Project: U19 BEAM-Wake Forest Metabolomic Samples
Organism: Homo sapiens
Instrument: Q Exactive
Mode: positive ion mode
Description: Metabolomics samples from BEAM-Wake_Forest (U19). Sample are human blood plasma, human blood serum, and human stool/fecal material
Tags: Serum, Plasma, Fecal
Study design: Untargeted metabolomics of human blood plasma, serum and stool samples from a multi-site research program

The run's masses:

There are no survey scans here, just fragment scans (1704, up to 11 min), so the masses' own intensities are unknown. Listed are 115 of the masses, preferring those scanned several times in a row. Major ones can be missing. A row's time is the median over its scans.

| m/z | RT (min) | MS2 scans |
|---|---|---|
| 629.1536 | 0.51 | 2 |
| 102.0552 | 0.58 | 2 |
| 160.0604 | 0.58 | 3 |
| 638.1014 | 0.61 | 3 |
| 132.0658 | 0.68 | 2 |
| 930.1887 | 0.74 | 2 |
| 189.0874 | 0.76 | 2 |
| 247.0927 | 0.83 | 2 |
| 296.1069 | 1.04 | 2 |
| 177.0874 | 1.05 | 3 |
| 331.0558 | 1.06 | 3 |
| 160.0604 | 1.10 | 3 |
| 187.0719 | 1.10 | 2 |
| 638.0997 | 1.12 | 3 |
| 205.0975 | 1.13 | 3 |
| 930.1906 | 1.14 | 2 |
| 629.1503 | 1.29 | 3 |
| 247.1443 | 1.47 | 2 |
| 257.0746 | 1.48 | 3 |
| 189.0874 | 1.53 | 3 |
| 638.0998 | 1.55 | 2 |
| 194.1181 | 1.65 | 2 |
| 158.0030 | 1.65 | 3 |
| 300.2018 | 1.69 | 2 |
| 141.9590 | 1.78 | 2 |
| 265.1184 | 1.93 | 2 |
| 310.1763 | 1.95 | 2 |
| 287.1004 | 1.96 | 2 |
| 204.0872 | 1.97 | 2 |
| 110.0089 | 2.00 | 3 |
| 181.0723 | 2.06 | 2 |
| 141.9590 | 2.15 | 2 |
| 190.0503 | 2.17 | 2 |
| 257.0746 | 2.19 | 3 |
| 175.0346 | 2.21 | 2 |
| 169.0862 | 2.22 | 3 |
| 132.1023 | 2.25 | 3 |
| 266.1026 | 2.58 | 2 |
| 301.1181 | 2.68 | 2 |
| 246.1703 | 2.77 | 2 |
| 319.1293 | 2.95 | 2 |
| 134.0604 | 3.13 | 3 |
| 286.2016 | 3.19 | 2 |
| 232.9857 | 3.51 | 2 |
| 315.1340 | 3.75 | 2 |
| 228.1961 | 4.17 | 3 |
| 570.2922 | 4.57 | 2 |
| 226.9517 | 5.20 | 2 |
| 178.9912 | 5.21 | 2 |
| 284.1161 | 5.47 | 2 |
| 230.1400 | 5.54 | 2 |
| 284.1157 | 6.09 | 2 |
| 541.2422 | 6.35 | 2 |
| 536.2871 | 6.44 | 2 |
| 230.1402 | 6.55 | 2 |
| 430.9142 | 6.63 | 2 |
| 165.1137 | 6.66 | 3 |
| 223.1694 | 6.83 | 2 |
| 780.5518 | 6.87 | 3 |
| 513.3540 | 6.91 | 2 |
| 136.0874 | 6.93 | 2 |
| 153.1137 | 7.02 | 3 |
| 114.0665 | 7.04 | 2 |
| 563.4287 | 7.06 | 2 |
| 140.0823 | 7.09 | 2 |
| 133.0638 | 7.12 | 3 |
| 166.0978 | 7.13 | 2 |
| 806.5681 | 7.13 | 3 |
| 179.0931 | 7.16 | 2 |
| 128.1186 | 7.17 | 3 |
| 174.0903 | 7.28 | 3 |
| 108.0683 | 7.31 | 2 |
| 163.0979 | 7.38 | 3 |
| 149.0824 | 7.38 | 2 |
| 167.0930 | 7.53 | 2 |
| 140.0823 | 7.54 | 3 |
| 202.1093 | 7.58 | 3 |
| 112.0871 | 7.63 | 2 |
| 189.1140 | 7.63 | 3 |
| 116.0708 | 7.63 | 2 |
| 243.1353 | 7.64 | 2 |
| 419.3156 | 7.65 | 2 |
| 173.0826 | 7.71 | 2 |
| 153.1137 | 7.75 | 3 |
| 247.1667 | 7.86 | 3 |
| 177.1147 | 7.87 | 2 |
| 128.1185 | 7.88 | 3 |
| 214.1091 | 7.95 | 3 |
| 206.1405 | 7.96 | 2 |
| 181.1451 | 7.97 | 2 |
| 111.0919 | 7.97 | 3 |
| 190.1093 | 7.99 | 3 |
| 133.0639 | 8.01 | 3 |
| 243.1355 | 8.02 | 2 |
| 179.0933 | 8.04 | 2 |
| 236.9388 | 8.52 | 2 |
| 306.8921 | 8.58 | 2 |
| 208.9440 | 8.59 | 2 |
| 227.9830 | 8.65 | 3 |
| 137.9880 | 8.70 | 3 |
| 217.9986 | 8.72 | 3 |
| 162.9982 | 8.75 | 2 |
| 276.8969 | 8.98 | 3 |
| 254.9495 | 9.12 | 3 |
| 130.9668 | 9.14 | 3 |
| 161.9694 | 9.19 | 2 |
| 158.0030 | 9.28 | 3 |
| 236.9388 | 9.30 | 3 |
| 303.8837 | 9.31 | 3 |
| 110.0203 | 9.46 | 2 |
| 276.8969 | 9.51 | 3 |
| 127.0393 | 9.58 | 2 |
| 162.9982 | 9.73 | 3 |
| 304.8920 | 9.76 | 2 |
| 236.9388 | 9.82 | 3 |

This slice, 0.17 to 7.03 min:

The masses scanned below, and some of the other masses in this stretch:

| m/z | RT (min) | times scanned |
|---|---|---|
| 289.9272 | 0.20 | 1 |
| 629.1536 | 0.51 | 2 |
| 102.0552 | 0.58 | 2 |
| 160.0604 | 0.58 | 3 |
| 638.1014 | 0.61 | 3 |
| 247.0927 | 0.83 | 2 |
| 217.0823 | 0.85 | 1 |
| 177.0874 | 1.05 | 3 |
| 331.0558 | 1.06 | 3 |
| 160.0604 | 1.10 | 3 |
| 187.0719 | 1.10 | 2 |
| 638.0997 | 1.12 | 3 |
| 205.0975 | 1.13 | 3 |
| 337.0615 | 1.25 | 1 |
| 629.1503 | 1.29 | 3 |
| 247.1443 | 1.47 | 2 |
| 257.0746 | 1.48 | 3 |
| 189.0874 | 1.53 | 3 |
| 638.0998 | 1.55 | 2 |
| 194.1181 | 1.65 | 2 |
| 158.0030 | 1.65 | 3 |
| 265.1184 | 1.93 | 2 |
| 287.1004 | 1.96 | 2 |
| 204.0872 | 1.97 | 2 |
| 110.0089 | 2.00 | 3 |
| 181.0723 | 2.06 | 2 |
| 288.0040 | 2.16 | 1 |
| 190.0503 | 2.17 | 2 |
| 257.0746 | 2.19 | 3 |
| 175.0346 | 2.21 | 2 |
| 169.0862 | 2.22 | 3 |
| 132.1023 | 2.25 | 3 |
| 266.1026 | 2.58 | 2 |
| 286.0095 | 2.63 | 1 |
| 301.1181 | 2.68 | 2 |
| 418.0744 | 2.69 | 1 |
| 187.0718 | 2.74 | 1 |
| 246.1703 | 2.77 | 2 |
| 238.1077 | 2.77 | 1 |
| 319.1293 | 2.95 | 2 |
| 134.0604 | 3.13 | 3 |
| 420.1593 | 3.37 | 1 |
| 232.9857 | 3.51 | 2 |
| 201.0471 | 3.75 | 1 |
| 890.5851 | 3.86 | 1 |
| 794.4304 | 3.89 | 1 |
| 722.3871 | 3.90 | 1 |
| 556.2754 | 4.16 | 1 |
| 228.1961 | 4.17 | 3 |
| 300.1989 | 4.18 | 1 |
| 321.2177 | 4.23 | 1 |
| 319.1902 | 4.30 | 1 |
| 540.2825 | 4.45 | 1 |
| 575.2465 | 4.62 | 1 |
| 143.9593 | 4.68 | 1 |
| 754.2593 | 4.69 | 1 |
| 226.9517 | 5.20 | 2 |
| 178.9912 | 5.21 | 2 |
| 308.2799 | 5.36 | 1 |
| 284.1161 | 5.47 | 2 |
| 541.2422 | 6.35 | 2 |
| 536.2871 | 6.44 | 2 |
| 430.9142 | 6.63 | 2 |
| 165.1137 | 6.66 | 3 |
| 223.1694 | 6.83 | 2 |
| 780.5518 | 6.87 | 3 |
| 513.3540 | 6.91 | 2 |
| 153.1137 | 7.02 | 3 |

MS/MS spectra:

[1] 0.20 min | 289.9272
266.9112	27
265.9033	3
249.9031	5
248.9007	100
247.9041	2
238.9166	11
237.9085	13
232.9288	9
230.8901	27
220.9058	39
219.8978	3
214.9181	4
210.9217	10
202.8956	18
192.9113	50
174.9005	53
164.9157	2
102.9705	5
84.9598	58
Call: Reads as inorganic or metal-containing ion. Confidence 0.80.

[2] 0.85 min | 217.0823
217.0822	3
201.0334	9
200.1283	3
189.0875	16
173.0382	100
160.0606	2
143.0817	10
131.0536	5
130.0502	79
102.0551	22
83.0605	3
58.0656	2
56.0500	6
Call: Ion formula C8H13N2O5+; adduct and structure open. Confidence 0.98. Likely class: Carboxylic acids and derivatives.
Peaks:
217.0822: C8H13N2O5+ (precursor)
189.0875: C7H13N2O4+ (loss of CO)
143.0817: C6H11N2O2+ (loss of C2H2O3)
130.0502: C5H8NO3+ (loss of C3H5NO2)
102.0551: C4H8NO2+
56.0500: C3H6N+

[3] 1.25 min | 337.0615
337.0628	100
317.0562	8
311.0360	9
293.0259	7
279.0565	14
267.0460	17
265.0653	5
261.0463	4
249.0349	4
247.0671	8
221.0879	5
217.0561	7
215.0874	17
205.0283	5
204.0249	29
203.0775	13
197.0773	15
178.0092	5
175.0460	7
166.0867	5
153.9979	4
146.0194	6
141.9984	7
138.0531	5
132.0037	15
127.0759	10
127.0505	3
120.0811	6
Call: Neutral losses: HF to 317.0562. Small ions: 166.0867 C9H12NO2+, 127.0759 C7H11O2+, 127.0505 C5H7N2O2+, 120.0811 C8H10N+. Commonly read as 120.0811 (phenylalanine immonium), though other structures fit. No formula scored well. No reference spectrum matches.

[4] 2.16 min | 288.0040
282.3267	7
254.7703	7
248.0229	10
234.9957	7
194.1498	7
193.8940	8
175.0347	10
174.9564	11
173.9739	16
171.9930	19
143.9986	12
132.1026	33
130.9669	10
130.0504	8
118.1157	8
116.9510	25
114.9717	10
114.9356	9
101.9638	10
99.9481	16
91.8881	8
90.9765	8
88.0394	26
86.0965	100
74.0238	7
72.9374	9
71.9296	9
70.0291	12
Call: Reads as iron adduct ion (FeC8H12N2O6+). Confidence 0.61.

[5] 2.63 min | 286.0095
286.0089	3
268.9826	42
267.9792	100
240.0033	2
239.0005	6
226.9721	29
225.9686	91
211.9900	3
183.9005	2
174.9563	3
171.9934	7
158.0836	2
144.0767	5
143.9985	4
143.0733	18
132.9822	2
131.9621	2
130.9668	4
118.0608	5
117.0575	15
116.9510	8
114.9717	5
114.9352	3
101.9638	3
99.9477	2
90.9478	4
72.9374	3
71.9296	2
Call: Reads as inorganic or metal-containing ion. Confidence 0.80.

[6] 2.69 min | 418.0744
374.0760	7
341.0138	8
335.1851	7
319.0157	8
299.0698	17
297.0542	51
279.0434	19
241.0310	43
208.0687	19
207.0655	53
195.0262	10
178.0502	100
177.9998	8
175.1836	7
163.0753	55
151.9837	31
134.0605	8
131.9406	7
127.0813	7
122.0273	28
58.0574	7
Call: Candidate ion formulas, none certain: C15H20N3O7S2+, score 0.58. The first would be C15H19N3O7S2 as [M+H]+. Assuming C15H20N3O7S2+: peaks explained: 299.0698 C12H15N2O5S+, 297.0542 C12H13N2O5S+, 279.0434 C12H11N2O4S+, 241.0310 C6H13N2O4S2+, 207.0655 C11H11O4+, 178.0502 C9H8NO3+, 177.9998 C5H8NO2S2+, 163.0753 C10H11O2+, 134.0605 C8H8NO+, 122.0273 C3H8NO2S+. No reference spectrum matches.

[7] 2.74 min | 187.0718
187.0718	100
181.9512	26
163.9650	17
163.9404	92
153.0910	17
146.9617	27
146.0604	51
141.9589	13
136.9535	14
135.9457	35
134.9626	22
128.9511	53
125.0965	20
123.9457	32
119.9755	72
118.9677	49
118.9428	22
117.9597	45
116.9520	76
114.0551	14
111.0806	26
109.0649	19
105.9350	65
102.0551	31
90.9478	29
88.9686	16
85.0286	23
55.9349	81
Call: Small ions: 114.0551 C5H8NO2+, 111.0806 C7H11O+, 109.0649 C7H9O+, 102.0551 C4H8NO2+, 85.0286 C4H5O2+. No formula scored well. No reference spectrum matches.

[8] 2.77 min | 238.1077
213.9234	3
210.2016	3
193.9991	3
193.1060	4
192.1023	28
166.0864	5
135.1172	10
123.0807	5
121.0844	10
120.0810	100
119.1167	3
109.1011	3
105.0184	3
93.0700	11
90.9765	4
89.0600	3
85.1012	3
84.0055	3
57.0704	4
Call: Tentatively N-lactoyl-phenylalanine, CC(O)C(=O)NC(Cc1ccccc1)C(=O)O (C12H15NO4, [M+H]+). Confidence 0.56. Likely class: Carboxylic acids and derivatives.
Peaks:
192.1023: C11H14NO2+ (loss of CH2O2)
166.0864: C9H12NO2+ (loss of C3H4O2)
135.1172: C10H15+
123.0807: C8H11O+
120.0810: C8H10N+
93.0700: C7H9+
Ranked candidates for C12H15NO4 [M+H]+:
N-lactoyl-phenylalanine, CC(O)C(=O)NC(Cc1ccccc1)C(=O)O: 0.56
3-hydroxypropionyl phenylalanine, O=C(CCO)NC(Cc1ccccc1)C(=O)O: 0.07
something else: 0.37

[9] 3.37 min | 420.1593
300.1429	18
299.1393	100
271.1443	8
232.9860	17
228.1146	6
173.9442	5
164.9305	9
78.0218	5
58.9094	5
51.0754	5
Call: Ion C20H26N3O5S+, likely [M+H]+ of C20H25N3O5S; structure open. Confidence 0.74.
Peaks:
299.1393: C17H19N2O3+
271.1443: C16H19N2O2+

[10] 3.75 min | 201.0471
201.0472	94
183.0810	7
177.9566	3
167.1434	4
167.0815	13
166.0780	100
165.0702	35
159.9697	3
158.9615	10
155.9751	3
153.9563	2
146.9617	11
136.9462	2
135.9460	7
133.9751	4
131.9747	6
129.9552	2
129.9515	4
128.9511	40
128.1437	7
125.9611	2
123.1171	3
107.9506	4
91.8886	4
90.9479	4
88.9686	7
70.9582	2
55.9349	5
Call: Best ion formula, uncertain: C13H10Cl+. This spectrum alone may not be enough to confirm it. Confidence 0.81.
Peaks:
201.0472: C13H10Cl+ (precursor)
166.0780: C13H10+•
165.0702: C13H9+ (loss of HCl)
Ranked candidates for C13H11ClO [M+H-H2O]+:
4-Chlorobenzhydrol, OC(c1ccccc1)c1ccc(Cl)cc1: 0.27
(2-chlorophenyl)(phenyl)methanol, OC(c1ccccc1)c1ccccc1Cl: 0.11
(3-chlorophenyl)-phenylmethanol, OC(c1ccccc1)c1cccc(Cl)c1: 0.03
something else: 0.59

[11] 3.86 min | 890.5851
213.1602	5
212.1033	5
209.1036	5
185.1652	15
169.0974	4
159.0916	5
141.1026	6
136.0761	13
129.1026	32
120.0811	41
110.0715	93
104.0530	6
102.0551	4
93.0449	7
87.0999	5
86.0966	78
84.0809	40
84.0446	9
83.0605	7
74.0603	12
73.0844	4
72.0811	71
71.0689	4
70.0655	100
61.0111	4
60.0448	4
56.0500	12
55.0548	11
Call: Small ions: 159.0916 C10H11N2+, 141.1026 C7H13N2O+, 136.0761 C8H10NO+, 129.1026 C6H13N2O+, 120.0811 C8H10N+, 110.0715 C5H8N3+, 93.0449 C5H5N2+, 86.0966 C5H12N+, 84.0809 C5H10N+, 84.0446 C4H6NO+, 83.0605 C4H7N2+, 74.0603 C3H8NO+, 72.0811 C4H10N+, 70.0655 C4H8N+, 56.0500 C3H6N+, 55.0548 C4H7+. Commonly read as 120.0811 (phenylalanine immonium), 110.0715 (histidine immonium), 86.0966 (leucine or isoleucine immonium), though other structures fit. No formula scored well. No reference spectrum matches.

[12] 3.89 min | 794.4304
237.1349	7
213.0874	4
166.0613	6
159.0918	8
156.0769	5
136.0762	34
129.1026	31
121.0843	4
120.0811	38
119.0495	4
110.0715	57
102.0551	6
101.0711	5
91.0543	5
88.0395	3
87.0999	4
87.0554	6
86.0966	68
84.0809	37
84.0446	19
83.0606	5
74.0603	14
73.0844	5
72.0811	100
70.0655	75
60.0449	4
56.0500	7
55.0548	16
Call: Small ions: 159.0918 C10H11N2+, 136.0762 C8H10NO+, 129.1026 C6H13N2O+, 120.0811 C8H10N+, 110.0715 C5H8N3+, 102.0551 C4H8NO2+, 101.0711 C4H9N2O+, 87.0554 C3H7N2O+, 86.0966 C5H12N+, 84.0809 C5H10N+, 84.0446 C4H6NO+, 74.0603 C3H8NO+, 72.0811 C4H10N+, 70.0655 C4H8N+, 56.0500 C3H6N+, 55.0548 C4H7+. Commonly read as 136.0762 (tyrosine immonium), 120.0811 (phenylalanine immonium), 110.0715 (histidine immonium), though other structures fit. No formula scored well. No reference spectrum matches.

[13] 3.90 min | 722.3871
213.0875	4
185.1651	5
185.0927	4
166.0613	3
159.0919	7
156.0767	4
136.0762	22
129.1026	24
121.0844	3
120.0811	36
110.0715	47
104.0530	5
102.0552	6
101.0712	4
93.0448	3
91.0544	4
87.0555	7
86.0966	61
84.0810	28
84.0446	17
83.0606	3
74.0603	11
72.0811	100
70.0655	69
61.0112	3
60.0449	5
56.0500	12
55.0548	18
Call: Small ions: 159.0919 C10H11N2+, 136.0762 C8H10NO+, 129.1026 C6H13N2O+, 120.0811 C8H10N+, 110.0715 C5H8N3+, 102.0552 C4H8NO2+, 87.0555 C3H7N2O+, 86.0966 C5H12N+, 84.0810 C5H10N+, 84.0446 C4H6NO+, 74.0603 C3H8NO+, 72.0811 C4H10N+, 70.0655 C4H8N+, 56.0500 C3H6N+, 55.0548 C4H7+. Commonly read as 136.0762 (tyrosine immonium), 120.0811 (phenylalanine immonium), 110.0715 (histidine immonium), though other structures fit. No formula scored well. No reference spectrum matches.

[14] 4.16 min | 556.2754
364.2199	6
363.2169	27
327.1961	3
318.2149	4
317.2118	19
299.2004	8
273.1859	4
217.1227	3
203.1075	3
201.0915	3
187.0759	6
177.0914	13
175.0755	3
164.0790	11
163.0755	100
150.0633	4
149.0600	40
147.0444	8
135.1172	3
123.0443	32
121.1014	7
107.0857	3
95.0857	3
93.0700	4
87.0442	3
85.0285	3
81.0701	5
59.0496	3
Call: Ion C27H42NO11+, likely [M+NH4]+ of C27H38O11; structure open. Confidence 0.87.
Peaks:
363.2169: C21H31O5+
317.2118: C20H29O3+
299.2004: C20H27O2+
187.0759: C12H11O2+
177.0914: C11H13O2+
163.0755: C10H11O2+
149.0600: C9H9O2+
147.0444: C9H7O2+
123.0443: C7H7O2+
121.1014: C9H13+
81.0701: C6H9+

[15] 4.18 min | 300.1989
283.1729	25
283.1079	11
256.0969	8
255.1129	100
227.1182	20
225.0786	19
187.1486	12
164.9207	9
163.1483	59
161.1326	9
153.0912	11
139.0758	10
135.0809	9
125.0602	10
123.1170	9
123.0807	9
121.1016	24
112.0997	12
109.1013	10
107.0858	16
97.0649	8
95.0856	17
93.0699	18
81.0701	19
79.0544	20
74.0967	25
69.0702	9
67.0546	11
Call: Ion formula C16H30NO2S+; adduct and structure open. This scan alone may not settle the call. Confidence 0.91.
Peaks:
283.1729: C16H27O2S+ (loss of NH3)
187.1486: C14H19+
163.1483: C12H19+
161.1326: C12H17+
153.0912: C9H13O2+
139.0758: C8H11O2+
135.0809: C9H11O+
125.0602: C7H9O2+
123.1170: C9H15+
123.0807: C8H11O+
121.1016: C9H13+
109.1013: C8H13+
107.0858: C8H11+
97.0649: C6H9O+
95.0856: C7H11+
93.0699: C7H9+
81.0701: C6H9+
79.0544: C6H7+
74.0967: C4H12N+
69.0702: C5H9+
67.0546: C5H7+

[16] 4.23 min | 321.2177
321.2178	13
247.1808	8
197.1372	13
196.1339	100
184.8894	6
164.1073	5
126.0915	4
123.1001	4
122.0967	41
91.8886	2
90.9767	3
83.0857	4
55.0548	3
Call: Ion C18H29N2O3+, likely [M+H]+ of C18H28N2O3; structure open. Confidence 0.86.
Peaks:
321.2178: C18H29N2O3+ (precursor)
247.1808: C15H23N2O+ (loss of C3H6O2)
196.1339: C11H18NO2+
164.1073: C10H14NO+
126.0915: C7H12NO+
122.0967: C8H12N+

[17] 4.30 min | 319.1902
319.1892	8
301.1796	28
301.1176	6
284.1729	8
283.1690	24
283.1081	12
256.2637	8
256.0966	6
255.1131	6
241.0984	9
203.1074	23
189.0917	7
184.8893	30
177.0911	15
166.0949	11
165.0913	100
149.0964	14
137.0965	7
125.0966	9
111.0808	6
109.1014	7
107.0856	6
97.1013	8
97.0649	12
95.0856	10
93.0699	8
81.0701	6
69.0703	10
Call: Ion C19H27O4+, likely [M+H]+ of C19H26O4; structure open. Confidence 0.86.
Peaks:
319.1892: C19H27O4+ (precursor)
301.1796: C19H25O3+ (loss of H2O)
283.1690: C19H23O2+ (loss of 2 H2O)
203.1074: C13H15O2+
189.0917: C12H13O2+
177.0911: C11H13O2+
165.0913: C10H13O2+
149.0964: C10H13O+
137.0965: C9H13O+
125.0966: C8H13O+
111.0808: C7H11O+
109.1014: C8H13+
107.0856: C8H11+
97.1013: C7H13+
97.0649: C6H9O+
95.0856: C7H11+
93.0699: C7H9+
81.0701: C6H9+
69.0703: C5H9+
Ranked candidates for C19H26O4 [M+H]+:
Cc1c(C)c2c(c(C)c1O)C=CC(C)(CCCC(C)C(=O)O)O2 (in silico): 0.11
something else: 0.89

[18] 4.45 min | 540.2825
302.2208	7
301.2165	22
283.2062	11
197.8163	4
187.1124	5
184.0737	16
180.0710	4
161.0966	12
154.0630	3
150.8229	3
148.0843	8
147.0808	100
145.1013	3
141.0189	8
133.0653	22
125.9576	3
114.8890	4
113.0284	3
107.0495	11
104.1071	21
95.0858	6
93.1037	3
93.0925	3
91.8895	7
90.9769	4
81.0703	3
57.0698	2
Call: Small ions: 141.0189 C6H5O4+, 107.0495 C7H7O+, 104.1071 C5H14NO+, 95.0858 C7H11+. Commonly read as 104.1071 (choline), though other structures fit. No formula scored well. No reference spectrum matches.

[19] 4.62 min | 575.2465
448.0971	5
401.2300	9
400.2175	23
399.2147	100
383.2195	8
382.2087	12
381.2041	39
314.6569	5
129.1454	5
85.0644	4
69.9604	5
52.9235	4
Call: Ion C28H40NaO11+, likely [M+Na]+ of C28H40O11; structure open. Confidence 0.76.
Peaks:
401.2300: C22H34NaO5+
399.2147: C22H32NaO5+
383.2195: C22H32NaO4+
381.2041: C22H30NaO4+
85.0644: C5H9O+

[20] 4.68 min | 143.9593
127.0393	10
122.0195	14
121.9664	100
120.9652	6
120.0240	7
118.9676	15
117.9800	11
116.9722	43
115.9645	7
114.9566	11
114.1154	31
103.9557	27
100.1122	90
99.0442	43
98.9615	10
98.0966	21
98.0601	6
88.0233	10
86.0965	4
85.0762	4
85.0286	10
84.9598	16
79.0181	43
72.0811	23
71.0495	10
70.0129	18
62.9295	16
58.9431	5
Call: Reads as inorganic or metal-containing ion. This scan alone may not settle the call. Confidence 0.78.

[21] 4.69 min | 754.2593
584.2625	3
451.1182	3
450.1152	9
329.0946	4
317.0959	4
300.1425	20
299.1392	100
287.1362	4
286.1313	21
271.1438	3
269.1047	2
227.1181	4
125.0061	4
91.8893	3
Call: Candidate ion formulas, none certain: C38H41N3NaO12+, score 0.11. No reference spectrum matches.

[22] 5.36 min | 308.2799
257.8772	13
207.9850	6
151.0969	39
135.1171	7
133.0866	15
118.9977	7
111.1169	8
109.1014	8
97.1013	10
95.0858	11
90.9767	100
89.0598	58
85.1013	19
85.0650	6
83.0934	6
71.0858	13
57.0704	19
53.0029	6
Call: Ion C16H38NO4+, likely [M+NH4]+ of C16H34O4; structure open. Confidence 0.92. Likely class: Organooxygen compounds.
Peaks:
151.0969: C6H15O4+
135.1171: C10H15+
111.1169: C8H15+
109.1014: C8H13+
97.1013: C7H13+
95.0858: C7H11+
85.1013: C6H13+
85.0650: C5H9O+
71.0858: C5H11+
57.0704: C4H9+
53.0029: C3HO+
Ranked candidates for C16H34O4 [M+NH4]+:
2-[2-(2-decoxyethoxy)ethoxy]ethanol, CCCCCCCCCCOCCOCCOCCO: 0.49
2-[2-[2-(8-methylnonoxy)ethoxy]ethoxy]ethanol, CC(C)CCCCCCCOCCOCCOCCO: 0.14
2-[2-[2-(3-methylnonoxy)ethoxy]ethoxy]ethanol, CCCCCCC(C)CCOCCOCCOCCO: 0.06
2-[2-[2-(7-methylnonoxy)ethoxy]ethoxy]ethanol, CCC(C)CCCCCCOCCOCCOCCO: 0.04
something else: 0.27

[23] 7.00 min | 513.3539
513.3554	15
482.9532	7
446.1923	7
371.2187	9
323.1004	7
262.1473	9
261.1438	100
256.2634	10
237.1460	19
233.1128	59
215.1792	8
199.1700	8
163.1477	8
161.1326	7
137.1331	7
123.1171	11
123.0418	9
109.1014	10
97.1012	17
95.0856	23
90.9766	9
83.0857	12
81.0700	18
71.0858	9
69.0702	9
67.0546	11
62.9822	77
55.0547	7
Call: Best ion formula, uncertain: C27H49N2O7+. This scan alone may not settle the call.

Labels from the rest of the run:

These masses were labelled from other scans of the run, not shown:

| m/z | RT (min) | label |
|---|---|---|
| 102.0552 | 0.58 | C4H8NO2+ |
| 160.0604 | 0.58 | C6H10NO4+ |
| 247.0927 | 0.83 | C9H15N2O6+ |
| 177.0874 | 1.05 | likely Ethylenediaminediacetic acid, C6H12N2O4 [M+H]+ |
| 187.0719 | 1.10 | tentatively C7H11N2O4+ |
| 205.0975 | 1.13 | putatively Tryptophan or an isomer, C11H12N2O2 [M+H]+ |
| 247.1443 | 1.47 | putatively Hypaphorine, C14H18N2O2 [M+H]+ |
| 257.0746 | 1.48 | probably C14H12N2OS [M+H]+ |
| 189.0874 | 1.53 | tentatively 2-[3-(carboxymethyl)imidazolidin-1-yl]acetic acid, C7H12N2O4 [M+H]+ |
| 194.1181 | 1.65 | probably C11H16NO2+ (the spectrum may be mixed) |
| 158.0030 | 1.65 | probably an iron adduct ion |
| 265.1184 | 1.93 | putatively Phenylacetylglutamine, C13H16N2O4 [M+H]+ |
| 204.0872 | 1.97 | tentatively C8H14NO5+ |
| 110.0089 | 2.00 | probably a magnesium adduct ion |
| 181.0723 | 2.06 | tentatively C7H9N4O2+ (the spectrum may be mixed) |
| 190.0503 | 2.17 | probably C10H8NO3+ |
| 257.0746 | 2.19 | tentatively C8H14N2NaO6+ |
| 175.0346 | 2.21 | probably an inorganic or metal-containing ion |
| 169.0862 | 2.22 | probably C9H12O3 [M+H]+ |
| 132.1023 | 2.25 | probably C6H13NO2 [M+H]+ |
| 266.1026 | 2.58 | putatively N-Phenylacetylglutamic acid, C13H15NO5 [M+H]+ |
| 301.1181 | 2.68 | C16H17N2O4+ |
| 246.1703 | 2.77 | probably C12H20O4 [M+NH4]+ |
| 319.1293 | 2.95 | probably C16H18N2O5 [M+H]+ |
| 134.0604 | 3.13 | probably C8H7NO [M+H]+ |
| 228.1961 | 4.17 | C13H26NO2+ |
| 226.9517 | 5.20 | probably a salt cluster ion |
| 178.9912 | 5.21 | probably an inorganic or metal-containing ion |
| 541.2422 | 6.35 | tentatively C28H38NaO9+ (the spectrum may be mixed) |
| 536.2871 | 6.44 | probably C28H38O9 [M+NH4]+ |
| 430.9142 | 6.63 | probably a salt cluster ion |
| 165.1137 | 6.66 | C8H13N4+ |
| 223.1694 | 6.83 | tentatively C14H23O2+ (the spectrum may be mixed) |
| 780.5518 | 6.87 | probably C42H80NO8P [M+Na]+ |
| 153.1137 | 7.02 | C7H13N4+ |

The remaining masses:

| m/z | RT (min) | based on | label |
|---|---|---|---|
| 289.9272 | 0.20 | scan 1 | probably an inorganic or metal-containing ion |
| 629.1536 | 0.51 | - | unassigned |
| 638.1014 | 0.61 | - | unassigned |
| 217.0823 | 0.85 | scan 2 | C8H13N2O5+ |
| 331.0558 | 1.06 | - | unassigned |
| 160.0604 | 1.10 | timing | probably [M+H-NH3]+ of the molecule that gives 177.0874 (likely Ethylenediaminediacetic acid) |
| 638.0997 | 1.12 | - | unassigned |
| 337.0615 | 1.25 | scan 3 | unassigned |
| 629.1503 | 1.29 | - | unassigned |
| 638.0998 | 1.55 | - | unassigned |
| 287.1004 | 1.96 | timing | probably [M+Na]+ of the molecule that gives 265.1184 (putatively Phenylacetylglutamine) |
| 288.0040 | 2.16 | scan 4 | probably an iron adduct ion |
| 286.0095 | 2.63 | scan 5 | probably an inorganic or metal-containing ion |
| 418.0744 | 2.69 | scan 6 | unassigned |
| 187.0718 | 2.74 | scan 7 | unassigned |
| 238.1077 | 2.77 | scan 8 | tentatively N-lactoyl-phenylalanine, C12H15NO4 [M+H]+ |
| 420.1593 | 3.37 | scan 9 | probably C20H25N3O5S [M+H]+ |
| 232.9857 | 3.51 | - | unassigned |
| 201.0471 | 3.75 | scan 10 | tentatively C13H10Cl+ |
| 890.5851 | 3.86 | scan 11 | unassigned |
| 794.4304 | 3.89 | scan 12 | unassigned |
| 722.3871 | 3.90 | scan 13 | unassigned |
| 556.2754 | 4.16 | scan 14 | probably C27H38O11 [M+NH4]+ |
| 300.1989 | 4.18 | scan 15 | probably C16H30NO2S+ |
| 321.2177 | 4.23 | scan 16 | probably C18H28N2O3 [M+H]+ |
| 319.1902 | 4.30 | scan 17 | probably C19H26O4 [M+H]+ |
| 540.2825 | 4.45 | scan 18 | unassigned |
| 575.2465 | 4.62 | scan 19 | probably C28H40O11 [M+Na]+ |
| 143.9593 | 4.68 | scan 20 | probably an inorganic or metal-containing ion |
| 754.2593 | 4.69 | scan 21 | unassigned |
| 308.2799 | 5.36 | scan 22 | probably C16H34O4 [M+NH4]+ |
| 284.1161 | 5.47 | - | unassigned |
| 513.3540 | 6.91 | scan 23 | tentatively C27H49N2O7+ |

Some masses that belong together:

- At 1.05 min, 2 masses probably come from one molecule, likely Ethylenediaminediacetic acid (C6H12N2O4): 177.0874 [M+H]+ and 160.0604 [M+H-NH3]+.
- At 1.93 min, 2 masses probably come from one molecule, putatively Phenylacetylglutamine (C13H16N2O4): 265.1184 [M+H]+ and 287.1004 [M+Na]+.